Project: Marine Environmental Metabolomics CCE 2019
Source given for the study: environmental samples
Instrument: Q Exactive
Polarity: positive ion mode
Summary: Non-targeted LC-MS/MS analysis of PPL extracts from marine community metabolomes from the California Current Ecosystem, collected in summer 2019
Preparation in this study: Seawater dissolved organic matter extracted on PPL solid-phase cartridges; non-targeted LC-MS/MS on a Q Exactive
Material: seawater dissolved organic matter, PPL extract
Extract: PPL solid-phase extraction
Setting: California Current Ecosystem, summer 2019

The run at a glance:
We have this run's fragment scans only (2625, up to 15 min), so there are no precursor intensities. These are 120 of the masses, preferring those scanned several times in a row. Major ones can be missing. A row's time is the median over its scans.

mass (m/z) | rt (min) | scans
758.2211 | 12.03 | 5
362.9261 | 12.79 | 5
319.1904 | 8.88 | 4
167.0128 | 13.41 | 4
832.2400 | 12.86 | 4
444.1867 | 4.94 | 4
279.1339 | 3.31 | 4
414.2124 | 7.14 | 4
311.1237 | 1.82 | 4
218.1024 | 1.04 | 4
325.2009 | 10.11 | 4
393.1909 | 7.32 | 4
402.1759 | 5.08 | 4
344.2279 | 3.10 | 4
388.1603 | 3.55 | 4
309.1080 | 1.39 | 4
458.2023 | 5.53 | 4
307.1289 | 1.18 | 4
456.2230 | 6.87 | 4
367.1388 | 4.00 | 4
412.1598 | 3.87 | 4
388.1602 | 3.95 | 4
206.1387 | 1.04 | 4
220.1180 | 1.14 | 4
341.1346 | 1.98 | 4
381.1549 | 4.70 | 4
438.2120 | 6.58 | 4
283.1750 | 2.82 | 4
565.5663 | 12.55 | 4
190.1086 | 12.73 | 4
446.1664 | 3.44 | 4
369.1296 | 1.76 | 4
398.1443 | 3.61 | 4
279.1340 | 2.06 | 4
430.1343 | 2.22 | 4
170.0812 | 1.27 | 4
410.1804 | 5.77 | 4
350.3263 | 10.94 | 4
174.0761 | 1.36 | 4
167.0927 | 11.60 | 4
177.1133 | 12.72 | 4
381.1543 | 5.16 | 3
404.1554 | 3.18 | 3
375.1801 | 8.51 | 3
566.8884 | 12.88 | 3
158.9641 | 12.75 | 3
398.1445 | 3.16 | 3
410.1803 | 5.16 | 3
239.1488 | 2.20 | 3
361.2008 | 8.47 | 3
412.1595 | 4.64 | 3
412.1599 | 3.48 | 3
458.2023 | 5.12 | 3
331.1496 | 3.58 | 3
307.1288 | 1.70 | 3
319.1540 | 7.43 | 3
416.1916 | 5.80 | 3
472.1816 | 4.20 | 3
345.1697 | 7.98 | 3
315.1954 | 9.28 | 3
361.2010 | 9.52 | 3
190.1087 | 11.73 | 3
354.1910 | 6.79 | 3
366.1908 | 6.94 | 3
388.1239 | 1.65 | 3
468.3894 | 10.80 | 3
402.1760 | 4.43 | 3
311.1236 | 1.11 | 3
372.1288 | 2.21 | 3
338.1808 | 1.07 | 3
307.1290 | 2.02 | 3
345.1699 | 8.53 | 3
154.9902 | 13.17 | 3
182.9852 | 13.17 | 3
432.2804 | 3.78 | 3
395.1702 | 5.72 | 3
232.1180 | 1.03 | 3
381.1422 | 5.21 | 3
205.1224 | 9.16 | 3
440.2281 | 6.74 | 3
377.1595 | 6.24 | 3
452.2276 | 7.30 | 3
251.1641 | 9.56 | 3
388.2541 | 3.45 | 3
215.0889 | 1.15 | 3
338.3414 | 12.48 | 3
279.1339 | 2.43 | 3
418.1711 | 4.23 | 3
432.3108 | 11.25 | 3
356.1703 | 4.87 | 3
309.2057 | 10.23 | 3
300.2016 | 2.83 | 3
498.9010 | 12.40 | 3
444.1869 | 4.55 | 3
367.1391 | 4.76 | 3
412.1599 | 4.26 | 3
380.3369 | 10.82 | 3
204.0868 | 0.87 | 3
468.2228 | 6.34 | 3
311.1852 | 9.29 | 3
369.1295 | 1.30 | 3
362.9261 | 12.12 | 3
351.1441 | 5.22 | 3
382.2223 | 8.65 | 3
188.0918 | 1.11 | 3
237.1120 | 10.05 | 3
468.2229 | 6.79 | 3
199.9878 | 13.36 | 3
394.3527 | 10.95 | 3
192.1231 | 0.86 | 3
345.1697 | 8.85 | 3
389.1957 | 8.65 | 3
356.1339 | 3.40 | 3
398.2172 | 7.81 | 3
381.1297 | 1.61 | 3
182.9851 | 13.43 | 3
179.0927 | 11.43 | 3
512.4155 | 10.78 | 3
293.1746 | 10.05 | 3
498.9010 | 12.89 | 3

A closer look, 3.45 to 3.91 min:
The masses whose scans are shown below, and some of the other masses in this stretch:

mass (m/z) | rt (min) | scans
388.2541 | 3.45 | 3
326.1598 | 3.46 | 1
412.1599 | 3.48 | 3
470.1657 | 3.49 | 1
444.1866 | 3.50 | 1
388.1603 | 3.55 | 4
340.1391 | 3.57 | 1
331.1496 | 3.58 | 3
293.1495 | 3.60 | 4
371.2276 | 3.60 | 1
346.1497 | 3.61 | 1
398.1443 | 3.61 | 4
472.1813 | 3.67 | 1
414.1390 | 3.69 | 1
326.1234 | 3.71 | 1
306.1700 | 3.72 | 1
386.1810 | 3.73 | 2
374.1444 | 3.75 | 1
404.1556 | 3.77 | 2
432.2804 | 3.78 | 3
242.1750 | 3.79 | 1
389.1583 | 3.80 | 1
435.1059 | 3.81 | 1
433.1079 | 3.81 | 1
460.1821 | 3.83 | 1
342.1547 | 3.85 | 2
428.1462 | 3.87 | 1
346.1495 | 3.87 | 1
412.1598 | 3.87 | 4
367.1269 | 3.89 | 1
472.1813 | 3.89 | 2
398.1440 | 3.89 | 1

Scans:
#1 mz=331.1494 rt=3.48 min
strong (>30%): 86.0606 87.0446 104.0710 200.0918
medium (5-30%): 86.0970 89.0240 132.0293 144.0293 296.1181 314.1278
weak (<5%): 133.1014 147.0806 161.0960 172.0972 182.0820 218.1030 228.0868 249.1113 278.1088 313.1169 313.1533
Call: C14H23N2O7+; most likely C14H22N2O7 as [M+H]+. No structure assigned. Estimated probability 0.89. Likely class: Carboxylic acids and derivatives.
Structure candidates for C14H22N2O7 [M+H]+, most likely first:
- CC(C)CC(NC(=O)C1OC1C(=O)O)C(=O)NCCCC(=O)O (in silico) 0.10
- CCC(C)C(NC(=O)C1OC1C(=O)O)C(=O)NCCCC(=O)O (in silico) 0.05
- not listed 0.85
Peak formulas, by exact mass:
- m/z 86.0606 C4H8NO+
- m/z 86.0970 C5H12N+
- m/z 87.0446 C4H7O2+
- m/z 89.0240 C3H5O3+
- m/z 104.0710 C4H10NO2+
- m/z 132.0293 C4H6NO4+
- m/z 144.0293 C5H6NO4+
- m/z 172.0972 C8H14NO3+
- m/z 200.0918 C9H14NO4+
- m/z 218.1030 C9H16NO5+
- m/z 228.0868 C10H14NO5+

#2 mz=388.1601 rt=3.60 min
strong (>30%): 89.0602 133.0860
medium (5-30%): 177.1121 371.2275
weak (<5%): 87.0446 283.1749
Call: C17H26NO9+; most likely C17H22O9 as [M+NH4]+. No structure assigned. Estimated probability 0.87.
Peak formulas, by exact mass:
- m/z 87.0446 C4H7O2+
- m/z 89.0602 C4H9O2+
- m/z 133.0860 C6H13O3+
- m/z 177.1121 C8H17O4+

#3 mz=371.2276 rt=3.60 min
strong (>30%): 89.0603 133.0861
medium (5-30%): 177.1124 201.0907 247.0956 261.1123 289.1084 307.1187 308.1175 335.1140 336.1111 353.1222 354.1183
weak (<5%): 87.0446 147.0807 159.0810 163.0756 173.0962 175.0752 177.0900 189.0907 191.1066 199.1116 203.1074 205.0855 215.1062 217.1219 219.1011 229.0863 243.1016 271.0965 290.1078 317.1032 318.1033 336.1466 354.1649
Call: Tentatively Octaethylene glycol, OCCOCCOCCOCCOCCOCCOCCOCCO (C16H34O9, [M+H]+). Estimated probability 0.64.
Structure candidates for C16H34O9 [M+H]+, most likely first:
- Octaethylene glycol, OCCOCCOCCOCCOCCOCCOCCOCCO 0.64
- not listed 0.36
Peak formulas, by exact mass:
- m/z 87.0446 C4H7O2+
- m/z 89.0603 C4H9O2+
- m/z 133.0861 C6H13O3+
- m/z 177.1124 C8H17O4+

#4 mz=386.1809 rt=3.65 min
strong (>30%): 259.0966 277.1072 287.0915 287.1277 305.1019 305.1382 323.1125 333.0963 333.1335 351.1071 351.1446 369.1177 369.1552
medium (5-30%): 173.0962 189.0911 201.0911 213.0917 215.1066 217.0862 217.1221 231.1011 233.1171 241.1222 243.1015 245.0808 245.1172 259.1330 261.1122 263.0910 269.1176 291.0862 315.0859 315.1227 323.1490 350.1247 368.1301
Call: C18H28NO8+; most likely C18H24O8 as [M+NH4]+. No structure assigned.

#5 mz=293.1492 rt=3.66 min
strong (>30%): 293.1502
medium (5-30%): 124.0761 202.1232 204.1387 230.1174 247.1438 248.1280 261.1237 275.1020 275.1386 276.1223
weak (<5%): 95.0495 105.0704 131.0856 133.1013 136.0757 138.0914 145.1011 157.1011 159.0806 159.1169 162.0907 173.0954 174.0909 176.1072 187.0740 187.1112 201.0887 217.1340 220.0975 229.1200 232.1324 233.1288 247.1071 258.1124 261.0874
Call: C15H21N2O4+; most likely C15H20N2O4 as [M+H]+. No structure assigned. Estimated probability 0.76.
Structure candidates for C15H20N2O4 [M+H]+, most likely first:
- Bripiodionen, CC(C)C1OC(=C2C(=O)C(CC(N)=O)N=C2O)C=CC1C 0.06
- Epiderstatin, CC1CC(C)C(O)=NC1=CC(=O)CC1CC(=O)N=C(O)C1 0.05
- not listed 0.89
Peak formulas, by exact mass:
- m/z 95.0495 C6H7O+
- m/z 105.0704 C8H9+
- m/z 124.0761 C7H10NO+
- m/z 131.0856 C10H11+
- m/z 133.1013 C10H13+
- m/z 136.0757 C8H10NO+
- m/z 138.0914 C8H12NO+
- m/z 157.1011 C12H13+
- m/z 159.0806 C11H11O+
- m/z 159.1169 C12H15+
- m/z 176.1072 C11H14NO+
- m/z 201.0887 C8H13N2O4+ (C7H8 lost)
- m/z 202.1232 C13H16NO+ (C2H5NO3 lost)
- m/z 204.1387 C13H18NO+ (C2H3NO3 lost)
- m/z 217.1340 C13H17N2O+ (C2H4O3 lost)
- m/z 220.0975 C12H14NO3+ (C3H7NO lost)
- m/z 229.1200 C10H17N2O4+ (C5H4 lost)
- m/z 230.1174 C14H16NO2+ (CH5NO2 lost)
- m/z 233.1288 C13H17N2O2+ (C2H4O2 lost)
- m/z 248.1280 C14H18NO3+ (CH3NO lost)
- m/z 258.1124 C15H16NO3+ (H2O + NH3 lost)
- m/z 261.1237 C14H17N2O3+ (CH4O lost)
- m/z 293.1502 precursor

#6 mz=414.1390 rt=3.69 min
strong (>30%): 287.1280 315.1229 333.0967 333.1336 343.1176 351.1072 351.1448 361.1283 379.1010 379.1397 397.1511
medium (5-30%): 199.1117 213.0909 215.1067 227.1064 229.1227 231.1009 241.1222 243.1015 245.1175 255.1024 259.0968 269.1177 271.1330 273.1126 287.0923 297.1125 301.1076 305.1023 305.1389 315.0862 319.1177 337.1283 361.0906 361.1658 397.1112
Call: C18H24NO10+; most likely C18H20O10 as [M+NH4]+. No structure assigned.

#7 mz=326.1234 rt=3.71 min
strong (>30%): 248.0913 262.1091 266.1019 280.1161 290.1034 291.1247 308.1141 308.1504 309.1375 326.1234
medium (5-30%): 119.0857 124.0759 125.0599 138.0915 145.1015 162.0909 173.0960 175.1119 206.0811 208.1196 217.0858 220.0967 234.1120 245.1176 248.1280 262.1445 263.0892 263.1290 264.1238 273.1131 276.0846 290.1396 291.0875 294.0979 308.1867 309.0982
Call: Tentative composition C15H20NO7+. This scan alone may not settle the call.

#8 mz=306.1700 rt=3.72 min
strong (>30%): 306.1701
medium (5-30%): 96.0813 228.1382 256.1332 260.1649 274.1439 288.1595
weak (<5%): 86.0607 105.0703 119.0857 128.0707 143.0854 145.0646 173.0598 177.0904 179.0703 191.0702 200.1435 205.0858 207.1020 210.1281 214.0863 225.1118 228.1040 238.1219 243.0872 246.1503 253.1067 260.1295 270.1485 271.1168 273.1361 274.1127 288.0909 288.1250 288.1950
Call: C17H24NO4+; most likely C17H23NO4 as [M+H]+. No structure assigned. Estimated probability 0.89.
Peak formulas, by exact mass:
- m/z 86.0607 C4H8NO+
- m/z 96.0813 C6H10N+
- m/z 119.0857 C9H11+
- m/z 128.0707 C6H10NO2+
- m/z 143.0854 C11H11+
- m/z 145.0646 C10H9O+
- m/z 173.0598 C11H9O2+
- m/z 179.0703 C10H11O3+
- m/z 191.0702 C11H11O3+
- m/z 200.1435 C14H18N+
- m/z 205.0858 C12H13O3+
- m/z 228.1382 C15H18NO+ (C2H6O3 lost)
- m/z 256.1332 C16H18NO2+
- m/z 260.1295 C15H18NO3+ (C2H6O lost)
- m/z 260.1649 C16H22NO2+ (CH2O2 lost)
- m/z 274.1439 C16H20NO3+ (CH4O lost)
- m/z 288.1595 C17H22NO3+ (H2O lost)
- m/z 306.1701 precursor

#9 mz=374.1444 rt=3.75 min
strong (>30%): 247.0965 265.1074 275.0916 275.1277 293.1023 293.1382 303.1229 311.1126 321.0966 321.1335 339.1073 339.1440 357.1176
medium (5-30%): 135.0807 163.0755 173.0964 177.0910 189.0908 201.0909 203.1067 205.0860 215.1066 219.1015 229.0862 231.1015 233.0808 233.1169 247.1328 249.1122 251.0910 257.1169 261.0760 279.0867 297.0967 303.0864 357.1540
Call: C16H24NO9+; most likely C16H20O9 as [M+NH4]+. No structure assigned. Estimated probability 0.99.
Peak formulas, by exact mass:
- m/z 135.0807 C9H11O+
- m/z 163.0755 C10H11O2+
- m/z 177.0910 C11H13O2+
- m/z 189.0908 C12H13O2+
- m/z 201.0909 C13H13O2+
- m/z 203.1067 C13H15O2+
- m/z 205.0860 C12H13O3+
- m/z 215.1066 C14H15O2+
- m/z 219.1015 C13H15O3+
- m/z 229.0862 C14H13O3+
- m/z 231.1015 C14H15O3+
- m/z 233.0808 C13H13O4+
- m/z 247.0965 C14H15O4+
- m/z 247.1328 C15H19O3+
- m/z 249.1122 C14H17O4+
- m/z 261.0760 C14H13O5+
- m/z 265.1074 C14H17O5+
- m/z 275.0916 C15H15O5+
- m/z 279.0867 C14H15O6+
- m/z 293.1023 C15H17O6+
- m/z 303.0864 C16H15O6+
- m/z 311.1126 C15H19O7+ (CH5NO2 lost)

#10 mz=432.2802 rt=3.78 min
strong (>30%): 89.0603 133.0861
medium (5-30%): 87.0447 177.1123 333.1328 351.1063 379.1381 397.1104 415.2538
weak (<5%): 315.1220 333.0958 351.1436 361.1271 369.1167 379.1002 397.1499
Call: Likely Nonaethylene glycol, OCCOCCOCCOCCOCCOCCOCCOCCOCCO or a close isomer (C18H38O10, [M+NH4]+). Estimated probability 0.85. Likely class: Organooxygen compounds.
Structure candidates for C18H38O10 [M+NH4]+, most likely first:
- Nonaethylene glycol, OCCOCCOCCOCCOCCOCCOCCOCCOCCO 0.47
- not listed 0.53
Peak formulas, by exact mass:
- m/z 87.0447 C4H7O2+
- m/z 89.0603 C4H9O2+
- m/z 133.0861 C6H13O3+
- m/z 177.1123 C8H17O4+
- m/z 415.2538 C18H39O10+ (NH3 lost)

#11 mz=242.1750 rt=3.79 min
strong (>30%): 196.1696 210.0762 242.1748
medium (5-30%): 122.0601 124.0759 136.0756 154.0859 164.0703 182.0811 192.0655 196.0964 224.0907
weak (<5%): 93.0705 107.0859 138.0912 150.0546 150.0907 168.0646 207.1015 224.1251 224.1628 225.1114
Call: Tentative composition C13H24NO3+. Much of the strong signal is not assigned to this ion.

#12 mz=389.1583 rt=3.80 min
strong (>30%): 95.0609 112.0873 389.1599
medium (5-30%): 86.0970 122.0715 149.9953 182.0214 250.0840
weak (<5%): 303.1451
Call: Small ions: 122.0715 C6H8N3+, 112.0873 C5H10N3+, 95.0609 C5H7N2+, 86.0970 C5H12N+.

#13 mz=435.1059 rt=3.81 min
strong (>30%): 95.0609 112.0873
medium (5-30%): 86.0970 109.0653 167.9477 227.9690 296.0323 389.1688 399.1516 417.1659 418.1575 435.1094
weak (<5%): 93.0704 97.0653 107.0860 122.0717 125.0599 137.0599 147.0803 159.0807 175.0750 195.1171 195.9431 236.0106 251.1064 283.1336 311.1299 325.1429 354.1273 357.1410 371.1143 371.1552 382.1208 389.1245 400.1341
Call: Tentative composition C19H24KO9+. This ion alone may not settle the call.

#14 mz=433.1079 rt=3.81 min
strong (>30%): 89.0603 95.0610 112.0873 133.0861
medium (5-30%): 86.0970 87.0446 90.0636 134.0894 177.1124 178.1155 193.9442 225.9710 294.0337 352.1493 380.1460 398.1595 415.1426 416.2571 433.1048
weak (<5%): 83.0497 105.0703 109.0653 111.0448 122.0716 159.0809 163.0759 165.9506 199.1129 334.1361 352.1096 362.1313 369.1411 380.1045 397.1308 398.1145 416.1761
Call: Small ions: 133.0861 C6H13O3+, 112.0873 C5H10N3+, 95.0610 C5H7N2+, 89.0603 C4H9O2+, 87.0446 C4H7O2+, 86.0970 C5H12N+. Possible markers: 133.0861 (polyethylene glycol unit), 89.0603 (polyethylene glycol unit).

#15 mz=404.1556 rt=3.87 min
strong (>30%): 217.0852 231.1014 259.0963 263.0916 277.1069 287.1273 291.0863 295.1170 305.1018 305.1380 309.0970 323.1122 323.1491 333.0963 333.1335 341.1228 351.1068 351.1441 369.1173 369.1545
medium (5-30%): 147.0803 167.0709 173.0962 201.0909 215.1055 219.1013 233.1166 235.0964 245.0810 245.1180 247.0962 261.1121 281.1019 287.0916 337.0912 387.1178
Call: Ion formula C17H26NO10+; adduct and structure open. This scan alone may not settle the call.

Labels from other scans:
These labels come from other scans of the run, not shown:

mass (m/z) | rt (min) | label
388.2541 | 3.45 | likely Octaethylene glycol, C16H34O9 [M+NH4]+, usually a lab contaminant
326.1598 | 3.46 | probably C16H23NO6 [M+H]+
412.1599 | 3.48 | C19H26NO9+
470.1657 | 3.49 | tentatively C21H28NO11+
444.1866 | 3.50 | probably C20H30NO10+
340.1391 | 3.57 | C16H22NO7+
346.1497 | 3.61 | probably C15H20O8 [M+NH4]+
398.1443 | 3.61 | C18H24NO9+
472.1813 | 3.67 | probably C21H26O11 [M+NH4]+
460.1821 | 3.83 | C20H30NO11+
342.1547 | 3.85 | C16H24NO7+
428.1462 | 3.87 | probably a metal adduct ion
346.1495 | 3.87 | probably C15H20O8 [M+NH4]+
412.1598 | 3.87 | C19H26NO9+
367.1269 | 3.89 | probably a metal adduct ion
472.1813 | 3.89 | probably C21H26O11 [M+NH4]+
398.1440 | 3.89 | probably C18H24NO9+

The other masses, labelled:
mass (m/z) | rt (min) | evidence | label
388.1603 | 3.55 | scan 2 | probably C17H22O9 [M+NH4]+
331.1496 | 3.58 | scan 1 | probably C14H22N2O7 [M+H]+
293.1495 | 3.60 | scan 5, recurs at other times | probably C15H20N2O4 [M+H]+ (perhaps background, or a peak's tail)
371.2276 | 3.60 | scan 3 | tentatively Octaethylene glycol, C16H34O9 [M+H]+, usually a lab contaminant
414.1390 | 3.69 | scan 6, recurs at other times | probably C18H20O10 [M+NH4]+ (perhaps background, or a peak's tail)
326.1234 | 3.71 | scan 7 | tentatively C15H20NO7+
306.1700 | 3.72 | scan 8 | probably C17H23NO4 [M+H]+
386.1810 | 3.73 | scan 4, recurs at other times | probably C18H24O8 [M+NH4]+ (perhaps background, or a peak's tail)
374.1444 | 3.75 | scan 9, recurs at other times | probably C16H20O9 [M+NH4]+ (perhaps background, or a peak's tail)
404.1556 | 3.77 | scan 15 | probably C17H26NO10+
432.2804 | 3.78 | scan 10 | likely Nonaethylene glycol or an isomer, C18H38O10 [M+NH4]+, usually a lab contaminant
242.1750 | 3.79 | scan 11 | tentatively C13H24NO3+ (the spectrum may be mixed)
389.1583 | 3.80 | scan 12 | unknown
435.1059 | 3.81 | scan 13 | tentatively C19H24KO9+
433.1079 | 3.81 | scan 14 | unknown